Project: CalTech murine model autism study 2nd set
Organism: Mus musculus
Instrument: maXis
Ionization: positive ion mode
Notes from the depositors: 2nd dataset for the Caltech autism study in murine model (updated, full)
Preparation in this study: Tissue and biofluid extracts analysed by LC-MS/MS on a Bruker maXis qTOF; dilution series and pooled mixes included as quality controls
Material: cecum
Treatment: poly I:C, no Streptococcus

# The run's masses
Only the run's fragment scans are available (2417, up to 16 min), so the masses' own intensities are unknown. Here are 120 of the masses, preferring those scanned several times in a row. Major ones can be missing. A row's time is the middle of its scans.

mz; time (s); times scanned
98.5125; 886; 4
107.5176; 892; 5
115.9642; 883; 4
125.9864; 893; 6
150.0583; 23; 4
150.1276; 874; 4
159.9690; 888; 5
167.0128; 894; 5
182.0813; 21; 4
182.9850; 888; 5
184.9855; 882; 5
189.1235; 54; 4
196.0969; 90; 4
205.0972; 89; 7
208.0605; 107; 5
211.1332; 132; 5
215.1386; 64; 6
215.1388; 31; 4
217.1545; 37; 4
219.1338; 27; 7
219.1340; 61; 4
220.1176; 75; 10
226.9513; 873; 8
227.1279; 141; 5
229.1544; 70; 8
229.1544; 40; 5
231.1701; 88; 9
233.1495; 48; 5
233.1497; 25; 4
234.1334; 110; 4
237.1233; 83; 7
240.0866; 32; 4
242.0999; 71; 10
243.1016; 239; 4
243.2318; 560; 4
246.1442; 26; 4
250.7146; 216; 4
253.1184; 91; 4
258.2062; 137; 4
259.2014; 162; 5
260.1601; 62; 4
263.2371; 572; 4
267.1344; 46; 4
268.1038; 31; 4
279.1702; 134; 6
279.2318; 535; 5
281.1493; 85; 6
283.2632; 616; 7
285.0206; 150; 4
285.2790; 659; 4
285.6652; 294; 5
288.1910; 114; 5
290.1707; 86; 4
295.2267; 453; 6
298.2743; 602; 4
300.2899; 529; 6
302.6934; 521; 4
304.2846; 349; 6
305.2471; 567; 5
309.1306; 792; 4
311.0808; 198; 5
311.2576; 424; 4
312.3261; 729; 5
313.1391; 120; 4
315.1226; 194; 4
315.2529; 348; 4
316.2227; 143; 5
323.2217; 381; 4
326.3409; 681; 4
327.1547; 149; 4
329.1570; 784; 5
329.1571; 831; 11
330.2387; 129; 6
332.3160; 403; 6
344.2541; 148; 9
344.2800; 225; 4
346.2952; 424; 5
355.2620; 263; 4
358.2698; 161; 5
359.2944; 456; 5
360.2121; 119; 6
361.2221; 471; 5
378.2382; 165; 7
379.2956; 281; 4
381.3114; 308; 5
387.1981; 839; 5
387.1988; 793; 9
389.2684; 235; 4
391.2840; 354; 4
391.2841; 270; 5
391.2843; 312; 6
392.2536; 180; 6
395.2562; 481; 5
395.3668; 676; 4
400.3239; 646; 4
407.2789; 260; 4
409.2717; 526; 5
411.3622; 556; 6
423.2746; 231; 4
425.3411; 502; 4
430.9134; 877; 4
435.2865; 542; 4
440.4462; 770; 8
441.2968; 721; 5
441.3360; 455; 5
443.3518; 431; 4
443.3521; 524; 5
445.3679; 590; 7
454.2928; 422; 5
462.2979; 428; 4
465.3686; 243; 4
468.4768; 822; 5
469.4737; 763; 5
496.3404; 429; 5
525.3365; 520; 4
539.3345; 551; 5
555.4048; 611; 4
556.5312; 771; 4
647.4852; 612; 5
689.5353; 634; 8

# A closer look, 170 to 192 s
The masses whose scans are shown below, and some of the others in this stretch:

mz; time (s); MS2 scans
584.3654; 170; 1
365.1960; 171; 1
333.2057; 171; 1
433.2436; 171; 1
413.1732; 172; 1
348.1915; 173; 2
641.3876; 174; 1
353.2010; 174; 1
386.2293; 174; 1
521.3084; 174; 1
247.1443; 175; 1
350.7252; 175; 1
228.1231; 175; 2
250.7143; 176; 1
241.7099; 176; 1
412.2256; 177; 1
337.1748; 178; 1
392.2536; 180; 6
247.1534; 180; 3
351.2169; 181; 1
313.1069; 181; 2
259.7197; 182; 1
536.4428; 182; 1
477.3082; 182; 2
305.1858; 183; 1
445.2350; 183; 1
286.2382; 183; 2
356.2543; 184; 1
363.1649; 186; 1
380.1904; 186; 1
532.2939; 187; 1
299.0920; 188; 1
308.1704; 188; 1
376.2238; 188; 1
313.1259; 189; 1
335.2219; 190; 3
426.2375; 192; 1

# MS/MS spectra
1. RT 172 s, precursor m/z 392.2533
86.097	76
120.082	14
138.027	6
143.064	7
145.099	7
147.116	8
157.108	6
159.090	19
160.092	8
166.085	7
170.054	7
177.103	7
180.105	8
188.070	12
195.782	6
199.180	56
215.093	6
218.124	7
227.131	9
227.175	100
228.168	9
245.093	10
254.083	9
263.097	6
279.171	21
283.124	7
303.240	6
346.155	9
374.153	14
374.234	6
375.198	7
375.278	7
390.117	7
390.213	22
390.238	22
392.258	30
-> Best ion formula, uncertain: C21H34N3O4+.
Fragment ions: m/z 86.097 C5H12N+ | m/z 120.082 C8H10N+ | m/z 177.103 C10H13N2O+ | m/z 188.070 C11H10NO2+ | m/z 199.180 C11H23N2O+ | m/z 227.175 C12H23N2O2+ | m/z 279.171 C15H23N2O3+ | m/z 392.258 precursor
Candidates for C21H33N3O4 [M+H]+, with the chance of each: Leu-Leu-Phe, CC(C)CC(N)C(=O)NC(CC(C)C)C(=O)NC(Cc1ccccc1)C(=O)O 0.19 | Ile-Leu-Phe, CCC(C)C(N)C(=O)NC(CC(C)C)C(=O)NC(Cc1ccccc1)C(=O)O 0.09 | Leu-Ile-Phe, CCC(C)C(NC(=O)C(N)CC(C)C)C(=O)NC(Cc1ccccc1)C(=O)O 0.08 | Ile-Ile-Phe, CCC(C)C(N)C(=O)NC(C(=O)NC(Cc1ccccc1)C(=O)O)C(C)CC 0.07 | CCCCC(N)C(=O)NC(CC(C)C)C(=O)NC(Cc1ccccc1)C(=O)O 0.06 | other 0.51

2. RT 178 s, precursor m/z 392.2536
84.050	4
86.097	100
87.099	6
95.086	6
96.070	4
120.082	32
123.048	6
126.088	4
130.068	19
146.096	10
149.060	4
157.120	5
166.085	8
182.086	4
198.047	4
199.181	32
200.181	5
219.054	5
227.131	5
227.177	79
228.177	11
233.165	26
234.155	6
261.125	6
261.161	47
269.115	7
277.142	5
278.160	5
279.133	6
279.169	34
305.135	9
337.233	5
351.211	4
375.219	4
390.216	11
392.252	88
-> By mass alone: 146.096 C10H12N+, 95.086 C7H11+.

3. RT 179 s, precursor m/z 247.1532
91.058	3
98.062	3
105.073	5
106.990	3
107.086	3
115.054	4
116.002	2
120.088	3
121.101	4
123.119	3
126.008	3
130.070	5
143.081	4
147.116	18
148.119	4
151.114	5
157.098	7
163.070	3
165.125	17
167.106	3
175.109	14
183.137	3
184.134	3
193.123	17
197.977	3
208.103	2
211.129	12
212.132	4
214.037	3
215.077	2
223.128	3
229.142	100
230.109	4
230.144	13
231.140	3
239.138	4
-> Best ion formula, uncertain: C12H23O5+. Another ion of the same compound would help confirm this.

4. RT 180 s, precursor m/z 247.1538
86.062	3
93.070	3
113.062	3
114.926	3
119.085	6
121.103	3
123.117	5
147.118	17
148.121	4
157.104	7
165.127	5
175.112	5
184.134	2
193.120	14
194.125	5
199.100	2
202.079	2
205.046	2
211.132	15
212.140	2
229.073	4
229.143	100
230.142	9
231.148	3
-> Ion formula C12H23O5+; adduct and structure open. Another ion of the same compound would help confirm this.
Fragment ions: m/z 119.085 C9H11+ | m/z 123.117 C9H15+ | m/z 165.127 C11H17O+ | m/z 175.112 C12H15O+ | m/z 211.132 C12H19O3+ (loss of 2 H2O) | m/z 229.143 C12H21O4+ (loss of H2O)

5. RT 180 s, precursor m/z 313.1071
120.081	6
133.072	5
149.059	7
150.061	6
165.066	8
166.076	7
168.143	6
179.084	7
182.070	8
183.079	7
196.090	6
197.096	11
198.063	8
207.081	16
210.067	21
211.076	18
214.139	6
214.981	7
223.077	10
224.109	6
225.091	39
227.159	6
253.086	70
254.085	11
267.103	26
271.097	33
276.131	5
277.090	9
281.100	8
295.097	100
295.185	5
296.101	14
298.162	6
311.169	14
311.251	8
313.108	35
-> Ion formula C18H17O5+; adduct and structure open.
Fragment ions: m/z 149.059 C9H9O2+ | m/z 197.096 C14H13O+ | m/z 207.081 C15H11O+ | m/z 210.067 C14H10O2+• | m/z 211.076 C14H11O2+ | m/z 225.091 C15H13O2+ (loss of C3H4O3) | m/z 253.086 C16H13O3+ (loss of C2H4O2) | m/z 271.097 C16H15O4+ (loss of C2H2O) | m/z 295.097 C18H15O4+ (loss of H2O) | m/z 313.108 precursor
Candidates, with the chance of each: 3-[8-(2-carboxyethyl)dibenzofuran-2-yl]propanoic acid, O=C(O)CCc1ccc2oc3ccc(CCC(=O)O)cc3c2c1 as [M+H]+ 0.07 | O=C(O)CCc1ccc(O)c(-c2cc(CCC(=O)O)ccc2O)c1 as [M+H-H2O]+ 0.03 | other 0.90

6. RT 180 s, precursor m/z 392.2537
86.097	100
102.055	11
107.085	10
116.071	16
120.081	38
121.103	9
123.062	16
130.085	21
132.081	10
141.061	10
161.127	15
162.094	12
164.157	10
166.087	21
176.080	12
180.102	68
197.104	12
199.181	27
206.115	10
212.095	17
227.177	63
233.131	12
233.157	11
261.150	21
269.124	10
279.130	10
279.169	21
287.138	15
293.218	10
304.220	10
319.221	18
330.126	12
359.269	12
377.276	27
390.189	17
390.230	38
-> By mass alone: 166.087 C9H12NO2+, 120.081 C8H10N+, 116.071 C5H10NO2+, 107.085 C8H11+, 102.055 C4H8NO2+, 86.097 C5H12N+. Often a marker: 120.081 (phenylalanine immonium), 86.097 (leucine or isoleucine immonium); isomers are possible.

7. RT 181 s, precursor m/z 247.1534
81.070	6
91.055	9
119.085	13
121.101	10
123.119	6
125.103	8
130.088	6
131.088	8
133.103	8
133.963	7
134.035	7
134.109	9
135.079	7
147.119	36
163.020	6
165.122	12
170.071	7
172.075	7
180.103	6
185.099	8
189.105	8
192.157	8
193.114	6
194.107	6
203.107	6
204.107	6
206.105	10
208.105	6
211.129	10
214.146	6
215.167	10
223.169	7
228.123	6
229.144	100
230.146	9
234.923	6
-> Best ion formula, uncertain: C12H23O5+.
Fragment ions: m/z 81.070 C6H9+ | m/z 91.055 C7H7+ | m/z 119.085 C9H11+ | m/z 121.101 C9H13+ | m/z 229.144 C12H21O4+ (loss of H2O)

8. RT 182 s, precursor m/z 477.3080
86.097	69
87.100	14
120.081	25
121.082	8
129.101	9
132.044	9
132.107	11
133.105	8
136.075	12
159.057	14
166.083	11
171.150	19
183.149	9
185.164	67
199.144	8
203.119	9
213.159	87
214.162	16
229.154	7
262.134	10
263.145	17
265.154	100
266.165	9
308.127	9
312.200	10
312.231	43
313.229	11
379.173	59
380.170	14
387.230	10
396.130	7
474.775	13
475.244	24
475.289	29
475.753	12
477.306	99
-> By mass alone: 171.150 C9H19N2O+, 120.081 C8H10N+. Often a marker: 120.081 (phenylalanine immonium); isomers are possible.

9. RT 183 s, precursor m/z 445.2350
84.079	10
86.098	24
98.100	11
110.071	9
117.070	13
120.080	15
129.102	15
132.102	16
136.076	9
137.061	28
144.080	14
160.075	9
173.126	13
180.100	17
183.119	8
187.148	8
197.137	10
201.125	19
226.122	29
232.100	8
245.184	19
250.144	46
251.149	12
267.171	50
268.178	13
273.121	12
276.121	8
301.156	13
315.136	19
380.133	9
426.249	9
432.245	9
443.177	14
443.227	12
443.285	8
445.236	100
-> By mass alone: 136.076 C8H10NO+, 132.102 C6H14NO2+, 117.070 C9H9+, 110.071 C5H8N3+. Often a marker: 136.076 (tyrosine immonium), 110.071 (histidine immonium); isomers are possible.

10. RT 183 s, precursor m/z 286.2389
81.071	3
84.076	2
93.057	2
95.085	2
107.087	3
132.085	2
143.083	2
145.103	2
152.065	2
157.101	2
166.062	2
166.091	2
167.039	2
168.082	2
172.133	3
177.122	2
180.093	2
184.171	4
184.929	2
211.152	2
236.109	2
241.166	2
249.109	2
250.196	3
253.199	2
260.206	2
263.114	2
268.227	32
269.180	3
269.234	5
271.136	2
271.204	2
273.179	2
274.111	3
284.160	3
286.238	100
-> Ion C16H32NO3+, likely [M+H]+ of C16H31NO3; structure open. This scan alone may not settle the call.
Fragment ions: m/z 95.085 C7H11+ | m/z 157.101 C12H13+ | m/z 172.133 C9H18NO2+ | m/z 268.227 C16H30NO2+ (loss of H2O) | m/z 286.238 precursor

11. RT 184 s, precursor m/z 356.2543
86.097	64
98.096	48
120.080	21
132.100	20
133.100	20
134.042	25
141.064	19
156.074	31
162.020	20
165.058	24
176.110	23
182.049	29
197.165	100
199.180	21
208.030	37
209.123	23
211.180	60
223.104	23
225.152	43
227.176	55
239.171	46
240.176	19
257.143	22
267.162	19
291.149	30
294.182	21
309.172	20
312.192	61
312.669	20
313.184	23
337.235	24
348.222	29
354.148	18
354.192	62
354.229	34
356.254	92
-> Best ion formula, uncertain: C18H34N3O4+.

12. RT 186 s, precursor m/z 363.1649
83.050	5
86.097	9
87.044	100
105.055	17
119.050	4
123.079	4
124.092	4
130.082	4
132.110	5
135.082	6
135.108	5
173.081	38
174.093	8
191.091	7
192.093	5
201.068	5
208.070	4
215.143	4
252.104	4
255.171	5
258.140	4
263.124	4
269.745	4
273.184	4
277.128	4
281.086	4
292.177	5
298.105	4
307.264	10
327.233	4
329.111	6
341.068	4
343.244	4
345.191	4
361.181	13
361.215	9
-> [M+H]+ of C16H26O9, probably CC(O)CC(=O)OC(C)CC(=O)OC(C)CC(=O)OC(C)CC(=O)O.
Fragment ions: m/z 83.050 C5H7O+ | m/z 87.044 C4H7O2+ | m/z 105.055 C4H9O3+ | m/z 119.050 C8H7O+ | m/z 173.081 C8H13O4+ | m/z 191.091 C8H15O5+
Candidates for C16H26O9 [M+H]+, with the chance of each: CC(O)CC(=O)OC(C)CC(=O)OC(C)CC(=O)OC(C)CC(=O)O 0.71 | other 0.29

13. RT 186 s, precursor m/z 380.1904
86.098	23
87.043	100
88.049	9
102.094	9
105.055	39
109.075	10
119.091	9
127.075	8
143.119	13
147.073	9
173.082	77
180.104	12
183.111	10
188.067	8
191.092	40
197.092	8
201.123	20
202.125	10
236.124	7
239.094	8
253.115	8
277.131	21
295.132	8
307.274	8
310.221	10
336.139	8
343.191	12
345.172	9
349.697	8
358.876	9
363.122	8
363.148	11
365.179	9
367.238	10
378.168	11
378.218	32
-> Appears at about the same time as scan 12, and the two masses fit one molecule, C16H26O9, as [M+H]+ there and [M+NH4]+ here. Going by this scan only: By mass alone: 173.082 C9H9N4+, 127.075 C7H11O2+, 105.055 C4H9O3+.

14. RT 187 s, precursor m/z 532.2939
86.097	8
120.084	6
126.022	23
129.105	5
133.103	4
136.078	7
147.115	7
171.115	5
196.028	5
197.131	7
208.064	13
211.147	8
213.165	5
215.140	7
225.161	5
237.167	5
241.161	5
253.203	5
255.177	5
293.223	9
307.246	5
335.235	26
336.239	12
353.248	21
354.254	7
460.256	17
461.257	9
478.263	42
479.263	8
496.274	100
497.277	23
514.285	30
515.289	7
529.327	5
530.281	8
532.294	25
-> Ion C26H46NO8S+, likely [M+H]+ of C26H45NO8S; structure open.
Fragment ions: m/z 86.097 C5H12N+ | m/z 120.084 C5H14NS+ | m/z 126.022 C2H8NO3S+ | m/z 136.078 C5H14NOS+ | m/z 196.028 C5H10NO5S+ | m/z 208.064 C7H14NO4S+ | m/z 237.167 C15H25S+ | m/z 255.177 C15H27OS+ | m/z 307.246 C20H35S+ | m/z 353.248 C24H33O2+ | m/z 461.257 C23H41O7S+ (loss of C3H5NO) | m/z 478.263 C26H40NO5S+ (loss of 3 H2O) | m/z 496.274 C26H42NO6S+ (loss of 2 H2O) | m/z 532.294 precursor

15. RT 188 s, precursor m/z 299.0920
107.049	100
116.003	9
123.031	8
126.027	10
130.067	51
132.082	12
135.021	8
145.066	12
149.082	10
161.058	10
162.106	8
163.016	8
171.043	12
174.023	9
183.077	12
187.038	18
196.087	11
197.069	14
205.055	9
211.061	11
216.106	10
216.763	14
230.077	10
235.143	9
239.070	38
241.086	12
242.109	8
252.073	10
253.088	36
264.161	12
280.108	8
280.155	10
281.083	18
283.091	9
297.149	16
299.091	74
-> Best ion formula, uncertain: C17H15O5+.

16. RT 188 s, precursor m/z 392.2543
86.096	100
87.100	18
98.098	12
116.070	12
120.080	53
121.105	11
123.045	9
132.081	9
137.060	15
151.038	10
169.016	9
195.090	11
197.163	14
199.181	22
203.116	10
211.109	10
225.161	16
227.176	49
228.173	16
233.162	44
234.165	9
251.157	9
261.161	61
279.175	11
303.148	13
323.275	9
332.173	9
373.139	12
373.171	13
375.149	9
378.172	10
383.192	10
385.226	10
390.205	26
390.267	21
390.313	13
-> By mass alone: 137.060 C8H9O2+, 132.081 C9H10N+, 123.045 C7H7O2+, 86.096 C5H12N+. Often a marker: 86.096 (leucine or isoleucine immonium); isomers are possible.

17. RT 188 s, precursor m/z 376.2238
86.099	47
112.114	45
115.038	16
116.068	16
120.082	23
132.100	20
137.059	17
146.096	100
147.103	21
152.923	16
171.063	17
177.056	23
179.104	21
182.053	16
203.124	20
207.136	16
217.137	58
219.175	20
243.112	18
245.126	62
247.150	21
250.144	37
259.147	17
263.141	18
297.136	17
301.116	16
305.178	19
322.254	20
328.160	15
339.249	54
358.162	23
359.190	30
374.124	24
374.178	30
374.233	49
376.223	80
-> By mass alone: 146.096 C10H12N+.

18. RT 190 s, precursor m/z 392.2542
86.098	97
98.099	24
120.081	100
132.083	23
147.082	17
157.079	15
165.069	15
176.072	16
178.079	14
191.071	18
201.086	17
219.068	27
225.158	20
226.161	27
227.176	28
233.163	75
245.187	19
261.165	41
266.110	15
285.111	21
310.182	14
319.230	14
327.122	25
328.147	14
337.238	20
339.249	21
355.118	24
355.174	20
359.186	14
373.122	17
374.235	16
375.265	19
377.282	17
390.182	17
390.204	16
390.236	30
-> Ion C21H34N3O4+, likely [M+H]+ of C21H33N3O4; structure open.

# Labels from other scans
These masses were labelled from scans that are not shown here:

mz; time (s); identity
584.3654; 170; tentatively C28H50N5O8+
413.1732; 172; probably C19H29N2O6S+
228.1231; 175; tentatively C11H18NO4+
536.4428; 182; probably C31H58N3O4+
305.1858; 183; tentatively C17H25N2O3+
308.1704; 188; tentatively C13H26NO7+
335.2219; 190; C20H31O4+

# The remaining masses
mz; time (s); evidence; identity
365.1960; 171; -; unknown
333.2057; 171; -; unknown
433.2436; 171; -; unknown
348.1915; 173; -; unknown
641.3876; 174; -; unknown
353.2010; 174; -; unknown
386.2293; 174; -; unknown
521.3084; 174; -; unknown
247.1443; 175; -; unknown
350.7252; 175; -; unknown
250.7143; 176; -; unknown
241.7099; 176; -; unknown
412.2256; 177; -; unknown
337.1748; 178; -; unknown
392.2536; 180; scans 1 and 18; probably C21H33N3O4 [M+H]+
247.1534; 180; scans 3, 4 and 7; tentatively C12H23O5+
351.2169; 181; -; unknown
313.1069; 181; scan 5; C18H17O5+
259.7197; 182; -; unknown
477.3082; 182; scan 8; unknown
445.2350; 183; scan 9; unknown
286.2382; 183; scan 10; probably C16H31NO3 [M+H]+
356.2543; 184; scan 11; tentatively C18H34N3O4+
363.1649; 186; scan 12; likely CC(O)CC(=O)OC(C)CC(=O)OC(C)CC(=O)OC(C)CC(=O)O, C16H26O9 [M+H]+
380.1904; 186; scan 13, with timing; probably [M+NH4]+ of the molecule that gives 363.1649 (C16H26O9)
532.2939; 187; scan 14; probably C26H45NO8S [M+H]+
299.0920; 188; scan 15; tentatively C17H15O5+
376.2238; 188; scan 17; unknown
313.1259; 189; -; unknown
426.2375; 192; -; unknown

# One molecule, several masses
- At 186 s, 2 masses probably come from one molecule, likely CC(O)CC(=O)OC(C)CC(=O)OC(C)CC(=O)OC(C)CC(=O)O (C16H26O9): 363.1649 [M+H]+ and 380.1904 [M+NH4]+.